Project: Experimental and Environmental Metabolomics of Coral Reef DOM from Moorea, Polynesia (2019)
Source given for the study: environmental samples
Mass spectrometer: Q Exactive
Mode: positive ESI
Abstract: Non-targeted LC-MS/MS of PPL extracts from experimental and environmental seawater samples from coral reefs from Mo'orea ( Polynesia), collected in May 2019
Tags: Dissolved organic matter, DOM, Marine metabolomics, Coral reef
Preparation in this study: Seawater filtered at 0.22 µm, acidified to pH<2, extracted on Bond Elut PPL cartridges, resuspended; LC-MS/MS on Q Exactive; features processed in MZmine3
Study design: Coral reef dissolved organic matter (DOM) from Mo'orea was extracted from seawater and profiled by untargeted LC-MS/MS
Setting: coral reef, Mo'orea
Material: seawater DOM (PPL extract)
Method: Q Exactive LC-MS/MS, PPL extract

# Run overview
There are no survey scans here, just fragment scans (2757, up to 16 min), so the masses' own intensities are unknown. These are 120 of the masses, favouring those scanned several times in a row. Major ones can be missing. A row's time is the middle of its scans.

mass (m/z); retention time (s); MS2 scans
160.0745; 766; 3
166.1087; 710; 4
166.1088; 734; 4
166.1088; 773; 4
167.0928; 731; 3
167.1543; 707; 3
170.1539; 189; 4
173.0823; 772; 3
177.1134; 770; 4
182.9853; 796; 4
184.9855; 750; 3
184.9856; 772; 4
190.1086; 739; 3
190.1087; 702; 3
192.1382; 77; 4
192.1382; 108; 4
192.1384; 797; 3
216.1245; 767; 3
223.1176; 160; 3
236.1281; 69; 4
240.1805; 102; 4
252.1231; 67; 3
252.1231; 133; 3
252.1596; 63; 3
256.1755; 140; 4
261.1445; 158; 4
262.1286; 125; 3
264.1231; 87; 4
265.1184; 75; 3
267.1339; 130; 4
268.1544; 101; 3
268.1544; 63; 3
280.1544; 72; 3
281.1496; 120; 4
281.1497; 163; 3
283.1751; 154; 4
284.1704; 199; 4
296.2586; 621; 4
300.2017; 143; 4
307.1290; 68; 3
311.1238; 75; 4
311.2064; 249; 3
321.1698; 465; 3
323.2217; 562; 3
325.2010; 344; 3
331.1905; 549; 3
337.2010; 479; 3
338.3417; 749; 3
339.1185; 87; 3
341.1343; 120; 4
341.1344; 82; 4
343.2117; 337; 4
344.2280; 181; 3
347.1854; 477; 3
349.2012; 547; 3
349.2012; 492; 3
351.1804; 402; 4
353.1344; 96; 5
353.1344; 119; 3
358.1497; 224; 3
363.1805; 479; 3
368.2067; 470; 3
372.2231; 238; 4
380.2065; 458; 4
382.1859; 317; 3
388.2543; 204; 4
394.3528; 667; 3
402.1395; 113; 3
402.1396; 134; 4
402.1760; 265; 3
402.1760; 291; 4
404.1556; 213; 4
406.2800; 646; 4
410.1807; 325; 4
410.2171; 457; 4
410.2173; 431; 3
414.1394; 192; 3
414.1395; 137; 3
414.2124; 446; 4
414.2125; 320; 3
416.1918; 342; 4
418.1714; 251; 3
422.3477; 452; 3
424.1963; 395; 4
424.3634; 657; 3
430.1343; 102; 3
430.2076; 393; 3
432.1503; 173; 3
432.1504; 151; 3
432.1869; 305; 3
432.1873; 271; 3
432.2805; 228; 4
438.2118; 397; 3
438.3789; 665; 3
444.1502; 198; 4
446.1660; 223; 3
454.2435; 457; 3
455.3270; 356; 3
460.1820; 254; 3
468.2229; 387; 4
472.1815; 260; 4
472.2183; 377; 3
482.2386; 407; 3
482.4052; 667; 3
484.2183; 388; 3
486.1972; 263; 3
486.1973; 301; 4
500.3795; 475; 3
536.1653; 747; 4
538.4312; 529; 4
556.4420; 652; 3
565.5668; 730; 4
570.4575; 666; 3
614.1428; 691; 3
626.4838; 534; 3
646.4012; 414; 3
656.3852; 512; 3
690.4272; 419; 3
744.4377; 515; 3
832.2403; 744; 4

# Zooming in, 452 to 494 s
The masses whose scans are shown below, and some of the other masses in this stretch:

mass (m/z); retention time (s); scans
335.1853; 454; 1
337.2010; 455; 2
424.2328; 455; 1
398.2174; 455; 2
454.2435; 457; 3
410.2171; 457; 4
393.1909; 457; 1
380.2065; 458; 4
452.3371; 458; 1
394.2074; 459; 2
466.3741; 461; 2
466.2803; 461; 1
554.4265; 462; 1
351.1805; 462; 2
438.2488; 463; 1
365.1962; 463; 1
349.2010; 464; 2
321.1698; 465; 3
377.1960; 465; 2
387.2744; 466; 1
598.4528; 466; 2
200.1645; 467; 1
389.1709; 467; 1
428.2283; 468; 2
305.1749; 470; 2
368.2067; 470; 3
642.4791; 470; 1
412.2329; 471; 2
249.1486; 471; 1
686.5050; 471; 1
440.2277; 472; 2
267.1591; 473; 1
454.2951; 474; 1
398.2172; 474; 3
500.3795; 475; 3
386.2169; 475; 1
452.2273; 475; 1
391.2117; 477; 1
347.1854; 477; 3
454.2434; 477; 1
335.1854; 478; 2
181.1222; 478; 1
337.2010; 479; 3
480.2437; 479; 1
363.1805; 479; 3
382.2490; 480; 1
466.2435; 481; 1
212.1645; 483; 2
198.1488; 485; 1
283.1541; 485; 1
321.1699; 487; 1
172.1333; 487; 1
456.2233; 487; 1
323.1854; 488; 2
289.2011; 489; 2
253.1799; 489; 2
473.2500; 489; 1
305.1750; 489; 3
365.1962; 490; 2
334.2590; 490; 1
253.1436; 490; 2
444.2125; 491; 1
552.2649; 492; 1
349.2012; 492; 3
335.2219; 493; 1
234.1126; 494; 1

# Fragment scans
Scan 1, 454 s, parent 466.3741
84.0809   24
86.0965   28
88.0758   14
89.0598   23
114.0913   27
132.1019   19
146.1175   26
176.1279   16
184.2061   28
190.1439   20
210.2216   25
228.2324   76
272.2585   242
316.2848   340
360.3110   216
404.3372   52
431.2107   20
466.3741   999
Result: Best ion formula, uncertain: C24H52NO7+. Confidence 0.51.
Assigned peaks: m/z 84.0809 C5H10N+; m/z 86.0965 C5H12N+; m/z 88.0758 C4H10NO+; m/z 114.0913 C6H12NO+; m/z 132.1019 C6H14NO2+; m/z 146.1175 C7H16NO2+; m/z 176.1279 C8H18NO3+; m/z 184.2061 C12H26N+; m/z 190.1439 C9H20NO3+; m/z 210.2216 C14H28N+; m/z 228.2324 C14H30NO+; m/z 272.2585 C16H34NO2+; m/z 316.2848 C18H38NO3+; m/z 360.3110 C20H42NO4+; m/z 404.3372 C22H46NO5+ (C2H6O2 lost); m/z 466.3741 C24H52NO7+ (precursor)

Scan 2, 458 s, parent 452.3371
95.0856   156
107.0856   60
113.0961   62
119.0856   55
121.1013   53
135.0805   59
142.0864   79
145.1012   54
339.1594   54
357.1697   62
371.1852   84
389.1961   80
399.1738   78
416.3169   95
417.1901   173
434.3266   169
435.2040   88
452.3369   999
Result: Ion formula C26H46NO5+; adduct and structure open. Confidence 0.98.
Assigned peaks: m/z 95.0856 C7H11+; m/z 107.0856 C8H11+; m/z 113.0961 C7H13O+; m/z 119.0856 C9H11+; m/z 121.1013 C9H13+; m/z 135.0805 C9H11O+; m/z 142.0864 C7H12NO2+; m/z 145.1012 C11H13+; m/z 416.3169 C26H42NO3+ (2 H2O lost); m/z 434.3266 C26H44NO4+ (H2O lost); m/z 452.3369 C26H46NO5+ (precursor)

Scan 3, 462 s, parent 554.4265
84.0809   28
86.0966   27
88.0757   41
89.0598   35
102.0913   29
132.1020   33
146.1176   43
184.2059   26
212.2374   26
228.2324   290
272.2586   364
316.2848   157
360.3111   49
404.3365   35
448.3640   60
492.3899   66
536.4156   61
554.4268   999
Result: Likely formula C28H59NO9 ([M+H]+, ion C28H60NO9+). A better scan would help confirm this. Confidence 0.72.
Assigned peaks: m/z 84.0809 C5H10N+; m/z 86.0966 C5H12N+; m/z 88.0757 C4H10NO+; m/z 89.0598 C4H9O2+; m/z 102.0913 C5H12NO+; m/z 132.1020 C6H14NO2+; m/z 146.1176 C7H16NO2+; m/z 184.2059 C12H26N+; m/z 212.2374 C14H30N+; m/z 228.2324 C14H30NO+; m/z 272.2586 C16H34NO2+; m/z 316.2848 C18H38NO3+; m/z 360.3111 C20H42NO4+; m/z 404.3365 C22H46NO5+; m/z 448.3640 C24H50NO6+; m/z 492.3899 C26H54NO7+ (C2H6O2 lost); m/z 536.4156 C28H58NO8+ (H2O lost); m/z 554.4268 C28H60NO9+ (precursor)
Structure candidates for C28H59NO9 [M+H]+, most likely first: CCCCCCCCCCN(CCOCCOCCOCCO)CCOCCOCCOCCOCCO (in silico) 0.15; none of these 0.85

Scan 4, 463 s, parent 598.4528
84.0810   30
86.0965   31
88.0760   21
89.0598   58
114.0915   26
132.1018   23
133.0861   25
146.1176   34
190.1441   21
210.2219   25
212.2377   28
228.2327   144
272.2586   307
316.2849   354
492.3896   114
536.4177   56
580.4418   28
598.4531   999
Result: Ranked ion formulas (unconfirmed): C30H64NO10+, score 0.76. Top candidate: [M+H]+ of C30H63NO10. Under C30H64NO10+: fragments: 580.4418 C30H62NO9+, 536.4177 C28H58NO8+, 492.3896 C26H54NO7+, 316.2849 C18H38NO3+, 272.2586 C16H34NO2+, 228.2327 C14H30NO+, 212.2377 C14H30N+, 210.2219 C14H28N+, 190.1441 C9H20NO3+, 146.1176 C7H16NO2+, 133.0861 C6H13O3+, 132.1018 C6H14NO2+, 114.0915 C6H12NO+, 89.0598 C4H9O2+, 88.0760 C4H10NO+, 86.0965 C5H12N+, 84.0810 C5H10N+.

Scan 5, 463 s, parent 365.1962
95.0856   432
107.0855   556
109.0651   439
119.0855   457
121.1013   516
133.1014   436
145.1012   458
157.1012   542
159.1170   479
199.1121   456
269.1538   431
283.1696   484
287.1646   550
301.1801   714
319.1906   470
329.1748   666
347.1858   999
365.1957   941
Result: Ion formula C20H29O6+; adduct and structure open. Confidence 1.00.
Assigned peaks: m/z 95.0856 C7H11+; m/z 107.0855 C8H11+; m/z 109.0651 C7H9O+; m/z 119.0855 C9H11+; m/z 121.1013 C9H13+; m/z 133.1014 C10H13+; m/z 145.1012 C11H13+; m/z 157.1012 C12H13+; m/z 159.1170 C12H15+; m/z 199.1121 C14H15O+; m/z 269.1538 C18H21O2+; m/z 283.1696 C19H23O2+; m/z 287.1646 C18H23O3+ (C2H6O3 lost); m/z 301.1801 C19H25O3+ (CH2O2 + H2O lost); m/z 319.1906 C19H27O4+ (CH2O2 lost); m/z 329.1748 C20H25O4+ (2 H2O lost); m/z 347.1858 C20H27O5+ (H2O lost); m/z 365.1957 C20H29O6+ (precursor)

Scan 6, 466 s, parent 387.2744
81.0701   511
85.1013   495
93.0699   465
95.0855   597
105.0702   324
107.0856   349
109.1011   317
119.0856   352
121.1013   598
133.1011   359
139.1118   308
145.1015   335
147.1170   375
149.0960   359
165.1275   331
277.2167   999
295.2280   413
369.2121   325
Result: Ion formula C21H39O6+; adduct and structure open. Confidence 0.97.
Assigned peaks: m/z 81.0701 C6H9+; m/z 85.1013 C6H13+; m/z 93.0699 C7H9+; m/z 95.0855 C7H11+; m/z 105.0702 C8H9+; m/z 107.0856 C8H11+; m/z 109.1011 C8H13+; m/z 119.0856 C9H11+; m/z 121.1013 C9H13+; m/z 133.1011 C10H13+; m/z 139.1118 C9H15O+; m/z 145.1015 C11H13+; m/z 147.1170 C11H15+; m/z 149.0960 C10H13O+; m/z 165.1275 C11H17O+; m/z 277.2167 C18H29O2+; m/z 295.2280 C18H31O3+ (C3H8O3 lost)

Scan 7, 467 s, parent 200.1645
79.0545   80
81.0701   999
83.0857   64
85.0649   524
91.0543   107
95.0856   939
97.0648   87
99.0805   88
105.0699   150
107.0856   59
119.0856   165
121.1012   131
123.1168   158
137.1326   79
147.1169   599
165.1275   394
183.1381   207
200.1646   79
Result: Ion formula C11H22NO2+; adduct and structure open. Confidence 0.96.
Assigned peaks: m/z 79.0545 C6H7+; m/z 81.0701 C6H9+; m/z 83.0857 C6H11+; m/z 85.0649 C5H9O+; m/z 91.0543 C7H7+; m/z 95.0856 C7H11+; m/z 97.0648 C6H9O+; m/z 99.0805 C6H11O+; m/z 105.0699 C8H9+; m/z 107.0856 C8H11+; m/z 119.0856 C9H11+; m/z 121.1012 C9H13+; m/z 123.1168 C9H15+ (C2H7NO2 lost); m/z 137.1326 C10H17+ (CH5NO2 lost); m/z 147.1169 C11H15+ (2 H2O + NH3 lost); m/z 165.1275 C11H17O+ (H2O + NH3 lost); m/z 183.1381 C11H19O2+ (NH3 lost); m/z 200.1646 C11H22NO2+ (precursor)

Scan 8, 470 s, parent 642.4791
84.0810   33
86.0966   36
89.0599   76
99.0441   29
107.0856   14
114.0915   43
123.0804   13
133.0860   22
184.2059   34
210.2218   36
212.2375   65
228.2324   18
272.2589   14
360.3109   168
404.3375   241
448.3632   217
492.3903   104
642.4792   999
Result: Best ion formula, uncertain: C32H68NO11+. Confidence 0.54.
Assigned peaks: m/z 84.0810 C5H10N+; m/z 86.0966 C5H12N+; m/z 89.0599 C4H9O2+; m/z 99.0441 C5H7O2+; m/z 107.0856 C8H11+; m/z 114.0915 C6H12NO+; m/z 123.0804 C8H11O+; m/z 133.0860 C6H13O3+; m/z 184.2059 C12H26N+; m/z 210.2218 C14H28N+; m/z 212.2375 C14H30N+; m/z 228.2324 C14H30NO+; m/z 272.2589 C16H34NO2+; m/z 360.3109 C20H42NO4+; m/z 404.3375 C22H46NO5+; m/z 448.3632 C24H50NO6+; m/z 492.3903 C26H54NO7+; m/z 642.4792 C32H68NO11+ (precursor)

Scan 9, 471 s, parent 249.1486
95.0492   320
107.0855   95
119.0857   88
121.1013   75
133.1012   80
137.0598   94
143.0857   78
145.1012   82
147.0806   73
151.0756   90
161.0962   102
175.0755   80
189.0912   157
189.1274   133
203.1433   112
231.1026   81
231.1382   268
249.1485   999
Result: Ion formula C15H21O3+; adduct and structure open. Confidence 1.00.
Assigned peaks: m/z 95.0492 C6H7O+; m/z 107.0855 C8H11+; m/z 119.0857 C9H11+; m/z 121.1013 C9H13+; m/z 133.1012 C10H13+; m/z 137.0598 C8H9O2+; m/z 143.0857 C11H11+; m/z 145.1012 C11H13+; m/z 147.0806 C10H11O+; m/z 151.0756 C9H11O2+ (C6H10O lost); m/z 161.0962 C11H13O+ (C4H8O2 lost); m/z 175.0755 C11H11O2+ (C4H10O lost); m/z 189.0912 C12H13O2+ (C3H8O lost); m/z 189.1274 C13H17O+ (C2H4O2 lost); m/z 203.1433 C14H19O+ (CH2O2 lost); m/z 231.1382 C15H19O2+ (H2O lost); m/z 249.1485 C15H21O3+ (precursor)

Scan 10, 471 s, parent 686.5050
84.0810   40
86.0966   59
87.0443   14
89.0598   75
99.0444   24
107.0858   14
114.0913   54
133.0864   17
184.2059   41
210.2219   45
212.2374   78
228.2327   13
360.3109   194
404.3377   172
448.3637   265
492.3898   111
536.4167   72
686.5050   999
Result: Best ion formula, uncertain: C34H72NO12+. Confidence 0.56.
Assigned peaks: m/z 84.0810 C5H10N+; m/z 86.0966 C5H12N+; m/z 87.0443 C4H7O2+; m/z 89.0598 C4H9O2+; m/z 99.0444 C5H7O2+; m/z 107.0858 C8H11+; m/z 114.0913 C6H12NO+; m/z 133.0864 C6H13O3+; m/z 184.2059 C12H26N+; m/z 210.2219 C14H28N+; m/z 212.2374 C14H30N+; m/z 228.2327 C14H30NO+; m/z 360.3109 C20H42NO4+; m/z 404.3377 C22H46NO5+; m/z 448.3637 C24H50NO6+; m/z 492.3898 C26H54NO7+; m/z 536.4167 C28H58NO8+; m/z 686.5050 C34H72NO12+ (precursor)
Structure candidates for C34H71NO12 [M+H]+, most likely first: CCCCCCCCCCN(CCOCCOCCOCCOCCOCCO)CCOCCOCCOCCOCCOCCO (in silico) 0.13; none of these 0.87

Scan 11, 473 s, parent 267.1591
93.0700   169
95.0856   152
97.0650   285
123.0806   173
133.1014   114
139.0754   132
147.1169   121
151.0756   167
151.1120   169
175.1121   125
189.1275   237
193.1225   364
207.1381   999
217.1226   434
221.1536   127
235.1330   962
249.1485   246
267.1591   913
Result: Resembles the [M+H]+ spectrum of Methyl jasmonate (CCC=CCC1C(=O)CCC1CC(=O)OC, m/z 225.1485); the precursor differs by +C2H2O. 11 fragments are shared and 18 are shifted. Formula C15H22O4, [M+H]+. The scaffold is a hypothesis.
Assigned peaks: m/z 93.0700 C7H9+; m/z 95.0856 C7H11+; m/z 97.0650 C6H9O+; m/z 123.0806 C8H11O+; m/z 133.1014 C10H13+; m/z 139.0754 C8H11O2+; m/z 147.1169 C11H15+; m/z 151.0756 C9H11O2+; m/z 151.1120 C10H15O+; m/z 175.1121 C12H15O+ (C3H8O3 lost); m/z 189.1275 C13H17O+ (C2H6O3 lost); m/z 193.1225 C12H17O2+ (C3H6O2 lost); m/z 207.1381 C13H19O2+ (C2H4O2 lost); m/z 217.1226 C14H17O2+; m/z 235.1330 C14H19O3+ (CH4O lost); m/z 249.1485 C15H21O3+ (H2O lost); m/z 267.1591 C15H23O4+ (precursor)

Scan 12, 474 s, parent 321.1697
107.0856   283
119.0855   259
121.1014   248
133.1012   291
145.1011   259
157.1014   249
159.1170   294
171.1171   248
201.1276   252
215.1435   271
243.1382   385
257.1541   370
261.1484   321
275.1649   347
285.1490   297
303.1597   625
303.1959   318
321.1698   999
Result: Ion formula C18H25O5+; adduct and structure open. Confidence 1.00.
Assigned peaks: m/z 107.0856 C8H11+; m/z 119.0855 C9H11+; m/z 121.1014 C9H13+; m/z 133.1012 C10H13+; m/z 145.1011 C11H13+; m/z 157.1014 C12H13+; m/z 159.1170 C12H15+; m/z 171.1171 C13H15+; m/z 201.1276 C14H17O+; m/z 215.1435 C15H19O+; m/z 243.1382 C16H19O2+ (C2H6O3 lost); m/z 257.1541 C17H21O2+ (CH2O2 + H2O lost); m/z 261.1484 C16H21O3+ (C2H4O2 lost); m/z 275.1649 C17H23O3+ (CH2O2 lost); m/z 285.1490 C18H21O3+ (2 H2O lost); m/z 303.1597 C18H23O4+ (H2O lost); m/z 321.1698 C18H25O5+ (precursor)

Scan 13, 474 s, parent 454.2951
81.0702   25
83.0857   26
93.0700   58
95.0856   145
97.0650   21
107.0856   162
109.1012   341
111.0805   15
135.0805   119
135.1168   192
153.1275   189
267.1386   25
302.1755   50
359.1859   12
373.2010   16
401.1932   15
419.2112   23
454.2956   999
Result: Best ion formula, uncertain: C28H40NO4+. Confidence 0.77.
Assigned peaks: m/z 81.0702 C6H9+; m/z 83.0857 C6H11+; m/z 93.0700 C7H9+; m/z 95.0856 C7H11+; m/z 97.0650 C6H9O+; m/z 107.0856 C8H11+; m/z 109.1012 C8H13+; m/z 111.0805 C7H11O+; m/z 135.0805 C9H11O+; m/z 135.1168 C10H15+; m/z 153.1275 C10H17O+; m/z 267.1386 C18H19O2+; m/z 302.1755 C18H24NO3+; m/z 454.2956 C28H40NO4+ (precursor)

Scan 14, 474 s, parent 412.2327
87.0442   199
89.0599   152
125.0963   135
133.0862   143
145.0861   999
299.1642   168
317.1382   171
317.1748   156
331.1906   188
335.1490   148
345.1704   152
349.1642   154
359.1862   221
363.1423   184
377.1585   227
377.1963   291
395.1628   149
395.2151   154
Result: Likely formula C21H30O7 ([M+NH4]+, ion C21H34NO7+). Confidence 0.95.
Assigned peaks: m/z 87.0442 C4H7O2+; m/z 89.0599 C4H9O2+; m/z 125.0963 C8H13O+; m/z 133.0862 C6H13O3+; m/z 145.0861 C7H13O3+; m/z 299.1642 C19H23O3+; m/z 317.1382 C18H21O5+; m/z 317.1748 C19H25O4+; m/z 331.1906 C20H27O4+; m/z 335.1490 C18H23O6+; m/z 345.1704 C20H25O5+; m/z 349.1642 C19H25O6+; m/z 359.1862 C21H27O5+ (2 H2O + NH3 lost); m/z 377.1963 C21H29O6+ (H2O + NH3 lost)

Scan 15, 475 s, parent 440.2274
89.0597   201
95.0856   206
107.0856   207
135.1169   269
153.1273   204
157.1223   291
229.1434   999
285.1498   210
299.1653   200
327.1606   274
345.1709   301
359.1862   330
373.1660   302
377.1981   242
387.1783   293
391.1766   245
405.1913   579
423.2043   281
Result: Likely formula C22H30O8 ([M+NH4]+, ion C22H34NO8+). Confidence 0.96.
Assigned peaks: m/z 89.0597 C4H9O2+; m/z 95.0856 C7H11+; m/z 107.0856 C8H11+; m/z 135.1169 C10H15+; m/z 153.1273 C10H17O+; m/z 157.1223 C9H17O2+; m/z 229.1434 C12H21O4+; m/z 299.1653 C19H23O3+; m/z 345.1709 C20H25O5+; m/z 359.1862 C21H27O5+; m/z 373.1660 C21H25O6+; m/z 391.1766 C21H27O7+; m/z 405.1913 C22H29O7+ (H2O + NH3 lost)

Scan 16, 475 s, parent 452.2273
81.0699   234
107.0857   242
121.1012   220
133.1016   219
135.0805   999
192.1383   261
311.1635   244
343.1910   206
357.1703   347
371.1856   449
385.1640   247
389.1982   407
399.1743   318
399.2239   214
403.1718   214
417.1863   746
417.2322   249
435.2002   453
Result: Ion formula C23H34NO8+; adduct and structure open. Confidence 1.00.
Assigned peaks: m/z 81.0699 C6H9+; m/z 107.0857 C8H11+; m/z 121.1012 C9H13+; m/z 133.1016 C10H13+; m/z 135.0805 C9H11O+; m/z 192.1383 C12H18NO+; m/z 311.1635 C20H23O3+; m/z 343.1910 C21H27O4+; m/z 357.1703 C21H25O5+; m/z 371.1856 C22H27O5+; m/z 385.1640 C22H25O6+; m/z 435.2002 C23H31O8+ (NH3 lost)

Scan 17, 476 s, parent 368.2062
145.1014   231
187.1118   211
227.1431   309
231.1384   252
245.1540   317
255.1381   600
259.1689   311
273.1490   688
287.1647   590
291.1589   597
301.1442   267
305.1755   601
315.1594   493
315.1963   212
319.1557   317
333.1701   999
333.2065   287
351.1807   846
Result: Likely formula C19H26O6 ([M+NH4]+, ion C19H30NO6+). Confidence 0.96.
Assigned peaks: m/z 145.1014 C11H13+; m/z 187.1118 C13H15O+; m/z 227.1431 C16H19O+; m/z 231.1384 C15H19O2+; m/z 245.1540 C16H21O2+; m/z 255.1381 C17H19O2+; m/z 259.1689 C17H23O2+; m/z 273.1490 C17H21O3+; m/z 287.1647 C18H23O3+; m/z 291.1589 C17H23O4+ (C2H7NO2 lost); m/z 301.1442 C18H21O4+; m/z 305.1755 C18H25O4+ (CH5NO2 lost); m/z 315.1594 C19H23O4+ (2 H2O + NH3 lost); m/z 333.1701 C19H25O5+ (H2O + NH3 lost); m/z 351.1807 C19H27O6+ (NH3 lost)

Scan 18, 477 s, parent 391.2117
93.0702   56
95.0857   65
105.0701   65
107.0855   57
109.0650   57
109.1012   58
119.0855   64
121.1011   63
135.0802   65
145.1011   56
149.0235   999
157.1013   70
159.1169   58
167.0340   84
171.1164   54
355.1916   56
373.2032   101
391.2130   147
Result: Ion formula C22H31O6+; adduct and structure open. Confidence 0.99.
Assigned peaks: m/z 93.0702 C7H9+; m/z 95.0857 C7H11+; m/z 105.0701 C8H9+; m/z 107.0855 C8H11+; m/z 109.0650 C7H9O+; m/z 109.1012 C8H13+; m/z 119.0855 C9H11+; m/z 121.1011 C9H13+; m/z 135.0802 C9H11O+; m/z 145.1011 C11H13+; m/z 149.0235 C8H5O3+; m/z 157.1013 C12H13+; m/z 159.1169 C12H15+; m/z 167.0340 C8H7O4+; m/z 171.1164 C13H15+; m/z 355.1916 C22H27O4+ (2 H2O lost); m/z 391.2130 C22H31O6+ (precursor)

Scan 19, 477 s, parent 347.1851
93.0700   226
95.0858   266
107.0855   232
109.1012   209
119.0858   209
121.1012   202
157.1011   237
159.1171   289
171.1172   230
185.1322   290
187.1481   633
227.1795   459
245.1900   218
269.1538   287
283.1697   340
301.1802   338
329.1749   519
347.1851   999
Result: Ion formula C20H27O5+; adduct and structure open. Confidence 1.00.
Assigned peaks: m/z 93.0700 C7H9+; m/z 95.0858 C7H11+; m/z 107.0855 C8H11+; m/z 109.1012 C8H13+; m/z 119.0858 C9H11+; m/z 121.1012 C9H13+; m/z 157.1011 C12H13+; m/z 159.1171 C12H15+; m/z 171.1172 C13H15+; m/z 185.1322 C14H17+; m/z 187.1481 C14H19+; m/z 227.1795 C17H23+; m/z 245.1900 C17H25O+; m/z 269.1538 C18H21O2+ (C2H6O3 lost); m/z 283.1697 C19H23O2+ (CH2O2 + H2O lost); m/z 301.1802 C19H25O3+ (CH2O2 lost); m/z 329.1749 C20H25O4+ (H2O lost); m/z 347.1851 C20H27O5+ (precursor)

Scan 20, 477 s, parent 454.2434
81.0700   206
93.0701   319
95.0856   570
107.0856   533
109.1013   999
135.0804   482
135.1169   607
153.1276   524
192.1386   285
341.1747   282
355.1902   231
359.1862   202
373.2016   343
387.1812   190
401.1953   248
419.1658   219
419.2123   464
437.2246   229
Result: Ion formula C23H36NO8+; adduct and structure open. Confidence 0.99.
Assigned peaks: m/z 81.0700 C6H9+; m/z 93.0701 C7H9+; m/z 95.0856 C7H11+; m/z 107.0856 C8H11+; m/z 109.1013 C8H13+; m/z 135.0804 C9H11O+; m/z 135.1169 C10H15+; m/z 153.1276 C10H17O+; m/z 192.1386 C12H18NO+; m/z 341.1747 C21H25O4+; m/z 355.1902 C22H27O4+; m/z 359.1862 C21H27O5+; m/z 373.2016 C22H29O5+; m/z 387.1812 C22H27O6+; m/z 401.1953 C23H29O6+ (2 H2O + NH3 lost)

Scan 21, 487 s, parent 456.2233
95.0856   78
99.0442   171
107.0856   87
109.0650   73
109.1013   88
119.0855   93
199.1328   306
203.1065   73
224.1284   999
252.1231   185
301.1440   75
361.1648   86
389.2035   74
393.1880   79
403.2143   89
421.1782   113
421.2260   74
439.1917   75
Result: Ion formula C22H34NO9+; adduct and structure open. A better scan would help confirm this. Confidence 0.96.
Assigned peaks: m/z 95.0856 C7H11+; m/z 99.0442 C5H7O2+; m/z 107.0856 C8H11+; m/z 109.0650 C7H9O+; m/z 109.1013 C8H13+; m/z 119.0855 C9H11+; m/z 199.1328 C11H19O3+; m/z 203.1065 C13H15O2+; m/z 224.1284 C12H18NO3+; m/z 252.1231 C13H18NO4+; m/z 361.1648 C20H25O6+

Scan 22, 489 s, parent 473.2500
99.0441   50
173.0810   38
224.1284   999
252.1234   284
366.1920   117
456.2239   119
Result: Ranked ion formulas (unconfirmed): C22H37N2O9+, score 0.55; C23H41N2O4S2+, score 0.40. Under C22H37N2O9+: assigned ions: 456.2239 C22H34NO9+, 366.1920 C19H28NO6+, 252.1234 C13H18NO4+, 224.1284 C12H18NO3+, 99.0441 C5H7O2+. Precursor loses NH3 to 456.2239.

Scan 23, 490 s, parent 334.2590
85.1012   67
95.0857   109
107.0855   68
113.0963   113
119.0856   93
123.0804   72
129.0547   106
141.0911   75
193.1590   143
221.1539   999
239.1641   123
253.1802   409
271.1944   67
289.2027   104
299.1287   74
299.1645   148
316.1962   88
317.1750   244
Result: Likely formula C17H32O5 ([M+NH4]+, ion C17H36NO5+). Confidence 0.89.
Assigned peaks: m/z 85.1012 C6H13+; m/z 95.0857 C7H11+; m/z 107.0855 C8H11+; m/z 113.0963 C7H13O+; m/z 119.0856 C9H11+; m/z 123.0804 C8H11O+; m/z 129.0547 C6H9O3+; m/z 141.0911 C8H13O2+; m/z 221.1539 C14H21O2+; m/z 239.1641 C14H23O3+; m/z 253.1802 C15H25O3+

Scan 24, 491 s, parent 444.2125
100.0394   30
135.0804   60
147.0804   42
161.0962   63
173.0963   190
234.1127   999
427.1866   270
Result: [M+NH4]+ of C23H26N2O6, probably CC(C)(c1ccc(OCC2CNC(=O)O2)cc1)c1ccc(OCC2CNC(=O)O2)cc1. Confidence 0.73. Likely class: Benzene and substituted derivatives.
Assigned peaks: m/z 135.0804 C9H11O+; m/z 147.0804 C10H11O+; m/z 161.0962 C11H13O+; m/z 173.0963 C12H13O+; m/z 234.1127 C13H16NO3+ (*C(C)(C)c1ccc(OCC2CNC(=O)O2)cc1); m/z 427.1866 C23H27N2O6+ (NH3 lost)
Structure candidates for C23H26N2O6 [M+NH4]+, most likely first: CC(C)(c1ccc(OCC2CNC(=O)O2)cc1)c1ccc(OCC2CNC(=O)O2)cc1 0.73; none of these 0.27

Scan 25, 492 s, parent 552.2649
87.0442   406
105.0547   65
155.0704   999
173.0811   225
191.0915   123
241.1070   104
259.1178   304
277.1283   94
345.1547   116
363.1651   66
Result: [M+NH4]+ of C24H38O13, probably CC(O)CC(=O)OC(C)CC(=O)OC(C)CC(=O)OC(C)CC(=O)OC(C)CC(=O)OC(C)CC(=O)O. Confidence 0.76. Likely class: Carboxylic acids and derivatives.
Assigned peaks: m/z 87.0442 C4H7O2+; m/z 105.0547 C4H9O3+; m/z 155.0704 C8H11O3+; m/z 173.0811 C8H13O4+; m/z 191.0915 C8H15O5+; m/z 241.1070 C12H17O5+; m/z 259.1178 C12H19O6+; m/z 277.1283 C12H21O7+; m/z 345.1547 C16H25O8+; m/z 363.1651 C16H27O9+
Structure candidates for C24H38O13 [M+NH4]+, most likely first: CC(O)CC(=O)OC(C)CC(=O)OC(C)CC(=O)OC(C)CC(=O)OC(C)CC(=O)OC(C)CC(=O)O 0.76; none of these 0.24

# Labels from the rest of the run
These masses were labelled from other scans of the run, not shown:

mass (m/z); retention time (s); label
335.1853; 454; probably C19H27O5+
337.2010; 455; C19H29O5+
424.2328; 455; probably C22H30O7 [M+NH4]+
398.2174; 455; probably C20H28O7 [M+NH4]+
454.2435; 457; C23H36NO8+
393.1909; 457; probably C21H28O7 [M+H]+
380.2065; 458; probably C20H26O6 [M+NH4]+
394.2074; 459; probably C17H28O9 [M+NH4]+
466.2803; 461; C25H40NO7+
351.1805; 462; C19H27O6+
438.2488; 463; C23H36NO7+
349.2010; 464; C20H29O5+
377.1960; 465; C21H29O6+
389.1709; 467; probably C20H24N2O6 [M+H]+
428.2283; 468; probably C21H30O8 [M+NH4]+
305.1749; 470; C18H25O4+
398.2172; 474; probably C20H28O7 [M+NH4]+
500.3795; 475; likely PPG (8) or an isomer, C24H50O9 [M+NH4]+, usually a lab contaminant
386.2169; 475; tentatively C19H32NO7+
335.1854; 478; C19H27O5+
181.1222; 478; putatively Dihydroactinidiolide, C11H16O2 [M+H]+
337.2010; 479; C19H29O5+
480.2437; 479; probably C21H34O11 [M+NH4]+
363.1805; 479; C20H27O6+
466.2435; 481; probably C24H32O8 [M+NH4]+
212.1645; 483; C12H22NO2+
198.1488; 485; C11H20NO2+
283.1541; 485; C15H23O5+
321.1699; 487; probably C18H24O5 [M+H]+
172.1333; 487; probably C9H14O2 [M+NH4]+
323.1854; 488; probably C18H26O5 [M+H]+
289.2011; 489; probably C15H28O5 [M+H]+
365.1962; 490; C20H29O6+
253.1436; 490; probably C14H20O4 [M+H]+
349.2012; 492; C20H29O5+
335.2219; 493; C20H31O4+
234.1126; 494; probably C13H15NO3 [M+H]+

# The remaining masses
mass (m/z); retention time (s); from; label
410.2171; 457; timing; probably [M+NH4]+ of the molecule that gives 393.1909 (C21H28O7)
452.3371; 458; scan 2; C26H46NO5+
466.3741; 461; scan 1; tentatively C24H52NO7+, in a PEG-type series, so probably a contaminant
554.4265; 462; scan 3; probably C28H59NO9 [M+H]+, in a PEG-type series, so probably a contaminant
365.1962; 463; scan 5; C20H29O6+
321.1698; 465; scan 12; C18H25O5+
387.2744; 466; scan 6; C21H39O6+
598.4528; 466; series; likely an ethoxylated polymer, one of a series with steps of C2H4O
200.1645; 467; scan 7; C11H22NO2+
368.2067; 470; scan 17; probably C19H26O6 [M+NH4]+
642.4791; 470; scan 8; tentatively C32H68NO11+, in a PEG-type series, so probably a contaminant
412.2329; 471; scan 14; probably C21H30O7 [M+NH4]+
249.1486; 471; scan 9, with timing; probably [M+H-H2O]+ of the molecule that gives 267.1591 (C15H22O4)
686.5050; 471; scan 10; tentatively C34H72NO12+, in a PEG-type series, so probably a contaminant
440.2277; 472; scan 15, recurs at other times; probably C22H30O8 [M+NH4]+ (perhaps background, or a peak's tail)
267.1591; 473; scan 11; probably C15H22O4 [M+H]+
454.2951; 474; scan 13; tentatively C28H40NO4+
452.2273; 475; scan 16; C23H34NO8+
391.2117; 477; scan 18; C22H31O6+
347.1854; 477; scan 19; C20H27O5+
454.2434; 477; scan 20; C23H36NO8+
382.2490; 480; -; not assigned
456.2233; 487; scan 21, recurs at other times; probably C22H34NO9+ (perhaps background, or a peak's tail)
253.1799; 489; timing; probably [M+H-2H2O]+ of the molecule that gives 289.2011 (C15H28O5)
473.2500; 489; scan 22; not assigned
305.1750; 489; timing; probably [M+H-H2O]+ of the molecule that gives 323.1854 (C18H26O5)
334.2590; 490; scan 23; probably C17H32O5 [M+NH4]+
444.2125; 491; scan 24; likely CC(C)(c1ccc(OCC2CNC(=O)O2)cc1)c1ccc(OCC2CNC(=O)O2)cc1, C23H26N2O6 [M+NH4]+, usually a lab contaminant
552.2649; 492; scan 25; likely CC(O)CC(=O)OC(C)CC(=O)OC(C)CC(=O)OC(C)CC(=O)OC(C)CC(=O)OC(C)CC(=O)O, C24H38O13 [M+NH4]+, usually a lab contaminant

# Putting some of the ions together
- At 457 s, 2 masses probably come from one molecule, C21H28O7: 393.1909 [M+H]+ and 410.2171 [M+NH4]+.
- At 473 s, 2 masses probably come from one molecule, C15H22O4: 267.1591 [M+H]+ and 249.1486 [M+H-H2O]+.
- At 488 s, 2 masses probably come from one molecule, C18H26O5: 323.1854 [M+H]+ and 305.1750 [M+H-H2O]+.
- At 489 s, 2 masses probably come from one molecule, C15H28O5: 289.2011 [M+H]+ and 253.1799 [M+H-2H2O]+.